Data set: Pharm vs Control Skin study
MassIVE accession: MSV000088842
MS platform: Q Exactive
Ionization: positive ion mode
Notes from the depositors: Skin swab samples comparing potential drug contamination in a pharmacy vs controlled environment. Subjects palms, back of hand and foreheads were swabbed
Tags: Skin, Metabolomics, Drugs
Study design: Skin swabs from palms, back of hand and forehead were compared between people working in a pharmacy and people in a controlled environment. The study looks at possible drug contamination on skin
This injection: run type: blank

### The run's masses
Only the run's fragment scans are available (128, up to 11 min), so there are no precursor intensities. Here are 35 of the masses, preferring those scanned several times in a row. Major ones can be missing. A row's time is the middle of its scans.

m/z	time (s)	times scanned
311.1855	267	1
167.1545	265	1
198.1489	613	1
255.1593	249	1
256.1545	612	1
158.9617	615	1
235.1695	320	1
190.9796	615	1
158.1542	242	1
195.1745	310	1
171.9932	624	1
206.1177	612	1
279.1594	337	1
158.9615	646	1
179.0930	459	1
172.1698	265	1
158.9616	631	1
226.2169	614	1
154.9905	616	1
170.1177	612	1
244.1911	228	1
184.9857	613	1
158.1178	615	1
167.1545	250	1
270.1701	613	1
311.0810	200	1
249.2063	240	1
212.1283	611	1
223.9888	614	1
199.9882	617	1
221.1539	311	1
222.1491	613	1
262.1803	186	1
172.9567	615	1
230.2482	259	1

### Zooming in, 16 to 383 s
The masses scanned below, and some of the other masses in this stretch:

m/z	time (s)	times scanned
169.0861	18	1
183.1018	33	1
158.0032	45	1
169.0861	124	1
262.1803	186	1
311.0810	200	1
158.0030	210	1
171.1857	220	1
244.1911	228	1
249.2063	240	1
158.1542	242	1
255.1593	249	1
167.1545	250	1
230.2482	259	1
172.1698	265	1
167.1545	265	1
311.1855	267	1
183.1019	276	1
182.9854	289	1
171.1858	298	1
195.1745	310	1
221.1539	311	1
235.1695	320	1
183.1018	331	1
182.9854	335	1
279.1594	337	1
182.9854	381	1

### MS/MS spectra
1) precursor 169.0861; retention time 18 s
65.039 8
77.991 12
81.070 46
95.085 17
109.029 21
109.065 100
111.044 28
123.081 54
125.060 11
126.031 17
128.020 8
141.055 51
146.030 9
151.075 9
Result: Ion C9H13O3+, likely [M+H]+ of C9H12O3; structure open. Confidence 0.78.
Ranked candidates for C9H12O3 [M+H]+:
3-methyl-2-(3-oxobutyl)-2H-furan-5-one, CC(=O)CCC1OC(=O)C=C1C: 0.24
CC(=O)CCC1=C(C)COC1=O (in silico): 0.08
3,5-dimethyl-5-(2-oxopropyl)furan-2-one, CC(=O)CC1(C)C=C(C)C(=O)O1: 0.05
2-(3-oxobutyl)cyclopentane-1,3-dione, CC(=O)CCC1C(=O)CCC1=O: 0.03
something else: 0.60
Fragment ions:
151.075 C9H11O2+ (loss of H2O)
141.055 C7H9O3+ (loss of C2H4)
126.031 C6H6O3+•
125.060 C7H9O2+ (loss of C2H4O)
123.081 C8H11O+ (loss of CH2O2)
111.044 C6H7O2+ (loss of C3H6O)
109.065 C7H9O+ (loss of C2H4O2)
109.029 C6H5O2+ (loss of C3H8O)
95.085 C7H11+ (loss of C2H2O3)
81.070 C6H9+ (loss of C3H4O3)
65.039 C5H5+

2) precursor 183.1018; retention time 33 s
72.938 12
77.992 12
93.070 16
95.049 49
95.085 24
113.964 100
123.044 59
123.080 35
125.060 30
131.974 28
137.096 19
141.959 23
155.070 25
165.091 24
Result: Ion C10H15O3+, likely [M+H]+ of C10H14O3; structure open. Confidence 0.81.
Fragment ions:
165.091 C10H13O2+ (loss of H2O)
155.070 C8H11O3+ (loss of C2H4)
137.096 C9H13O+ (loss of CH2O2)
125.060 C7H9O2+ (loss of C3H6O)
123.080 C8H11O+ (loss of C2H4O2)
123.044 C7H7O2+ (loss of C3H8O)
95.085 C7H11+ (loss of C3H4O3)
95.049 C6H7O+ (loss of C4H8O2)
93.070 C7H9+ (loss of C3H6O3)

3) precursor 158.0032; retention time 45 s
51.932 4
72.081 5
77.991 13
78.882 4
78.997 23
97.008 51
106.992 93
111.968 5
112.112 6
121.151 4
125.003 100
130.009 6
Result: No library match. No confident formula.

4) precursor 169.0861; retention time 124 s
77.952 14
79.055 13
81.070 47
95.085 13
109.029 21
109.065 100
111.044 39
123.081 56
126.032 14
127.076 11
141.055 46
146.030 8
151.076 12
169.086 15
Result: Ion C9H13O3+, likely [M+H]+ of C9H12O3; structure open. Confidence 0.79.
Ranked candidates for C9H12O3 [M+H]+:
3-methyl-2-(3-oxobutyl)-2H-furan-5-one, CC(=O)CCC1OC(=O)C=C1C: 0.24
CC(=O)CCC1=C(C)COC1=O (in silico): 0.08
3,5-dimethyl-5-(2-oxopropyl)furan-2-one, CC(=O)CC1(C)C=C(C)C(=O)O1: 0.05
2-(3-oxobutyl)cyclopentane-1,3-dione, CC(=O)CCC1C(=O)CCC1=O: 0.03
something else: 0.60
Fragment ions:
169.086 precursor
151.076 C9H11O2+ (loss of H2O)
141.055 C7H9O3+ (loss of C2H4)
127.076 C7H11O2+ (loss of C2H2O)
126.032 C6H6O3+•
123.081 C8H11O+ (loss of CH2O2)
111.044 C6H7O2+ (loss of C3H6O)
109.065 C7H9O+ (loss of C2H4O2)
109.029 C6H5O2+ (loss of C3H8O)
95.085 C7H11+ (loss of C2H2O3)
81.070 C6H9+ (loss of C3H4O3)
79.055 C6H7+ (loss of C3H6O3)

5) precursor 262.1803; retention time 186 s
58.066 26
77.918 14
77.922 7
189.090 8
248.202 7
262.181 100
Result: Ion formula C16H24NO2+; adduct and structure open. Confidence 0.94.
Fragment ions:
262.181 precursor
189.090 C12H13O2+ (loss of C4H11N)
58.066 C3H8N+

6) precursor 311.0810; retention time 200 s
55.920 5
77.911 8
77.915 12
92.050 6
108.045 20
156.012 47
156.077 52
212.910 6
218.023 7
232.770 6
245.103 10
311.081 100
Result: C12H14N4O4S, seen as [M+H]+. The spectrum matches Sulfadimethoxine, COc1cc(NS(=O)(=O)c2ccc(N)cc2)nc(OC)n1 (MSI level 2). Alternative with the same formula: Sulfadoxine (COc1ncnc(NS(=O)(=O)c2ccc(N)cc2)c1OC).
Fragment ions:
311.081 precursor
245.103 C12H13N4O2+ (loss of H2O2S)
218.023 C6H8N3O4S+ (loss of C6H7N)
156.077 C6H10N3O2+
156.012 C6H6NO2S+
108.045 C6H6NO+

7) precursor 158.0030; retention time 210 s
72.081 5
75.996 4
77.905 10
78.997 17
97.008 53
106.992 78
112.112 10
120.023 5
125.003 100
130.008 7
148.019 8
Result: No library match. No confident formula.

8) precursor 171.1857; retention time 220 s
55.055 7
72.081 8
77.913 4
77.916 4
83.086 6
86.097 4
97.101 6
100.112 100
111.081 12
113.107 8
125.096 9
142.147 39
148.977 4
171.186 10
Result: Ion formula C10H23N2+; adduct and structure open. Confidence 1.00.
Fragment ions:
171.186 precursor
113.107 C6H13N2+ (loss of C4H10)
100.112 C6H14N+ (loss of C4H9N)
97.101 C7H13+ (loss of C3H10N2)
86.097 C5H12N+ (loss of C5H11N)
83.086 C6H11+ (loss of C4H12N2)
72.081 C4H10N+ (loss of C6H13N)
55.055 C4H7+

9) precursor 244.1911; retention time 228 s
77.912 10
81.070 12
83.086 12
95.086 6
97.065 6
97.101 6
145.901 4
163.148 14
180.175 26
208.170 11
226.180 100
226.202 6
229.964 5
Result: Ion C13H26NO3+, likely [M+H]+ of C13H25NO3; structure open. Confidence 0.94.
Ranked candidates for C13H25NO3 [M+H]+:
13-amino-13-oxotridecanoic acid, NC(=O)CCCCCCCCCCCC(=O)O (in silico): 0.21
something else: 0.79
Fragment ions:
226.180 C13H24NO2+ (loss of H2O)
208.170 C13H22NO+ (loss of 2 H2O)
180.175 C12H22N+ (loss of CH2O2 + H2O)
163.148 C12H19+
97.101 C7H13+
97.065 C6H9O+
95.086 C7H11+
83.086 C6H11+
81.070 C6H9+

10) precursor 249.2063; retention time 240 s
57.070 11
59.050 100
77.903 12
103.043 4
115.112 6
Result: Ion C13H29O4+, likely [M+H]+ of C13H28O4; structure open. Confidence 0.91. Likely class: Organooxygen compounds.
Ranked candidates for C13H28O4 [M+H]+:
Tripropylene glycol butyl ether, CCCCOC(CC)OC(C)COC(O)CC: 0.25
3-[3-(3-butoxypropoxy)propoxy]propan-1-ol, CCCCOCCCOCCCOCCCO: 0.09
CC(C)(C)OCCCOCCCOCCCO: 0.09
1-[3-(3-butoxypropoxy)propoxy]propan-2-ol, CCCCOCCCOCCCOCC(C)O: 0.04
something else: 0.53
Fragment ions:
115.112 C7H15O+
59.050 C3H7O+
57.070 C4H9+

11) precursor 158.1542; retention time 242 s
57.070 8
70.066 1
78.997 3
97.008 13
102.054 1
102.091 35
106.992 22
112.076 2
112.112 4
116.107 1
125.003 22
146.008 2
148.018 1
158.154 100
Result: Ion C9H20NO+, likely [M+H]+ of C9H19NO; structure open.

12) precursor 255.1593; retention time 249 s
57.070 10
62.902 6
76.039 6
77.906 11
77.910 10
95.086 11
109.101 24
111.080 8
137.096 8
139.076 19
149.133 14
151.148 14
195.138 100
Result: Ion C14H23O4+, likely [M+H]+ of C14H22O4; structure open. Confidence 0.87.
Fragment ions:
195.138 C12H19O2+ (loss of C2H4O2)
151.148 C11H19+
149.133 C11H17+
139.076 C8H11O2+
137.096 C9H13O+
111.080 C7H11O+
109.101 C8H13+
95.086 C7H11+
57.070 C4H9+

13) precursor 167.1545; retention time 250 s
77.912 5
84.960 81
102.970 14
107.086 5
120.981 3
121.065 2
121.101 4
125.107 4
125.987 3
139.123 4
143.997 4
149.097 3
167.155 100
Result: Ion formula probably C10H19N2+. This spectrum alone may not be enough to confirm it.

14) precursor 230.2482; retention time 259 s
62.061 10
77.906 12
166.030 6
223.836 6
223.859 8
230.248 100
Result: Ion C14H32NO+, likely [M+H]+ of C14H31NO; structure open.

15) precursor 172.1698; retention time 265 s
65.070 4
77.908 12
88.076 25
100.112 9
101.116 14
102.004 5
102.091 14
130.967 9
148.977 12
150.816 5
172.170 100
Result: Ion C10H22NO+, likely [M+H]+ of C10H21NO; structure open.

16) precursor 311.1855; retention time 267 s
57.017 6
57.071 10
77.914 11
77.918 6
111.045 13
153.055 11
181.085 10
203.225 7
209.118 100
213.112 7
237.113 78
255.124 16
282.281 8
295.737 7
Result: Ion C17H27O5+, likely [M+H]+ of C17H26O5; structure open. Confidence 0.80.
Fragment ions:
255.124 C13H19O5+ (loss of C4H8)
237.113 C13H17O4+ (loss of C4H10O)
213.112 C11H17O4+ (loss of C6H10O)
209.118 C12H17O3+
153.055 C8H9O3+
111.045 C6H7O2+
57.071 C4H9+

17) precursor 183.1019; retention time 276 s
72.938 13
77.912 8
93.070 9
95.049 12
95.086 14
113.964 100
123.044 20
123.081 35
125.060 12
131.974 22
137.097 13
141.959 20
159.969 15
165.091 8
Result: Ion C10H15O3+, likely [M+H]+ of C10H14O3; structure open. Some main peaks are unassigned, so the spectrum may be mixed.

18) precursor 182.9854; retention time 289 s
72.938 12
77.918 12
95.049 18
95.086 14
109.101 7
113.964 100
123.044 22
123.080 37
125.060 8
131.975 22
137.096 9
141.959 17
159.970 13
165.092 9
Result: Probably not a sample metabolite as such: iron adduct ion, FeC5H7N2O2+. Confidence 0.88.

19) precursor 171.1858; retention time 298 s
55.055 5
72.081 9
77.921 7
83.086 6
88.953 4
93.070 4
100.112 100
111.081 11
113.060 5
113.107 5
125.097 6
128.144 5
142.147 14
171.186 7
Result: Ion formula C10H23N2+; adduct and structure open. Confidence 1.00.
Fragment ions:
171.186 precursor
128.144 C8H18N+ (loss of C2H5N)
113.107 C6H13N2+ (loss of C4H10)
100.112 C6H14N+ (loss of C4H9N)
93.070 C7H9+
83.086 C6H11+ (loss of C4H12N2)
72.081 C4H10N+ (loss of C6H13N)
55.055 C4H7+

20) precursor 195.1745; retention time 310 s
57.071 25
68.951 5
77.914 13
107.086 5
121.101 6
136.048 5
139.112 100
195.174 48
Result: Ion formula C13H23O+; adduct and structure open. Confidence 1.00.
Fragment ions:
195.174 precursor
139.112 C9H15O+ (loss of C4H8)
121.101 C9H13+ (loss of C4H10O)
107.086 C8H11+ (loss of C5H12O)
57.071 C4H9+

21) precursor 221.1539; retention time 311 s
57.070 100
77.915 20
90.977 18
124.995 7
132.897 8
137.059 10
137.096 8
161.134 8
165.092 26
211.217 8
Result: Ion C14H21O2+, likely [M+H]+ of C14H20O2; structure open. A better scan would help confirm this. Confidence 0.74.
Ranked candidates for C14H20O2 [M+H]+:
5-tert-butyl-2,2-dimethyl-3H-1-benzofuran-7-ol, CC1(C)Cc2cc(C(C)(C)C)cc(O)c2O1: 0.10
2,2-dimethyl-6-(2-methylpropyl)-3H-1,4-benzodioxine, CC(C)Cc1ccc2c(c1)OCC(C)(C)O2: 0.05
something else: 0.85
Fragment ions:
165.092 C10H13O2+ (loss of C4H8)
161.134 C12H17+ (loss of C2H4O2)
137.096 C9H13O+ (loss of C5H8O)
137.059 C8H9O2+ (loss of C6H12)
57.070 C4H9+

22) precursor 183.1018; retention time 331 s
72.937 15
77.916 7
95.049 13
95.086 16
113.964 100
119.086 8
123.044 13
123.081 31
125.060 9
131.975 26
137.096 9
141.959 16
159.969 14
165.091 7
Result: Ion C10H15O3+, likely [M+H]+ of C10H14O3; structure open. Some main peaks are unassigned, so the spectrum may be mixed.

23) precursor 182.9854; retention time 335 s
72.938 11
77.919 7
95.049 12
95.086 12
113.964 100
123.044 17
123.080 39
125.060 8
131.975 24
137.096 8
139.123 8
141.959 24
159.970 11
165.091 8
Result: Reads as inorganic or metal-containing ion. A better scan would help confirm this. Confidence 0.78.

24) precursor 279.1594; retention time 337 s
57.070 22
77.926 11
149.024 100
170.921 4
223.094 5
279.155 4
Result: [M+H]+ of C16H22O4; a weak lead is Diisobutyl phthalate, CC(C)COC(=O)c1ccccc1C(=O)OCC(C)C or something close to it. Confidence 0.52. Likely class: Benzene and substituted derivatives.
Fragment ions:
149.024 C8H5O3+
57.070 C4H9+

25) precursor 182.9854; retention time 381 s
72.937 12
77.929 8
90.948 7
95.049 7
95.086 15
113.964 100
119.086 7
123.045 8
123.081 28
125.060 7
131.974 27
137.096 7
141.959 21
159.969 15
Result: Reads as inorganic or metal-containing ion. A better scan would help confirm this. Confidence 0.78.

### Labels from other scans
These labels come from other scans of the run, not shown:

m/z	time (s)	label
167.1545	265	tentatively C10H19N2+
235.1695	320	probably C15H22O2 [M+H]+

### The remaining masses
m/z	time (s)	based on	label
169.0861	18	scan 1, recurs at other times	probably C9H12O3 [M+H]+ (perhaps background, or a peak's tail)
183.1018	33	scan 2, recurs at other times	probably C10H14O3 [M+H]+ (perhaps background, or a peak's tail)
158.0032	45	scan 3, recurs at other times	no label (perhaps background, or a peak's tail)
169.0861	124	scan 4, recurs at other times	probably C9H12O3 [M+H]+ (perhaps background, or a peak's tail)
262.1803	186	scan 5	C16H24NO2+
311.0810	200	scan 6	putatively Sulfadimethoxine or an isomer, C12H14N4O4S [M+H]+, often an added standard
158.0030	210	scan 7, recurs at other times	no label (perhaps background, or a peak's tail)
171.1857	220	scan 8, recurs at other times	C10H23N2+ (perhaps background, or a peak's tail)
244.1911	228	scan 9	probably C13H25NO3 [M+H]+
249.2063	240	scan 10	probably C13H28O4 [M+H]+
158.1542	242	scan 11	probably C9H19NO [M+H]+
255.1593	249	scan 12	probably C14H22O4 [M+H]+
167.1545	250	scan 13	tentatively C10H19N2+
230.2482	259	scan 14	probably C14H31NO [M+H]+
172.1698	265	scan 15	probably C10H21NO [M+H]+
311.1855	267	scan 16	probably C17H26O5 [M+H]+
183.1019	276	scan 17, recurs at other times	probably C10H14O3 [M+H]+ (the spectrum may be mixed) (perhaps background, or a peak's tail)
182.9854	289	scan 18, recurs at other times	probably an iron adduct ion (perhaps background, or a peak's tail)
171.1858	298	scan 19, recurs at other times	C10H23N2+ (perhaps background, or a peak's tail)
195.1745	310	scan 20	C13H23O+
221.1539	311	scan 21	probably C14H20O2 [M+H]+
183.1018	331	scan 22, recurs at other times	probably C10H14O3 [M+H]+ (the spectrum may be mixed) (perhaps background, or a peak's tail)
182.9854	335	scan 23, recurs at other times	probably an inorganic or metal-containing ion (perhaps background, or a peak's tail)
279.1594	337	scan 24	tentatively Diisobutyl phthalate or an isomer, C16H22O4 [M+H]+, usually a lab contaminant
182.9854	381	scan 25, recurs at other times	probably an inorganic or metal-containing ion (perhaps background, or a peak's tail)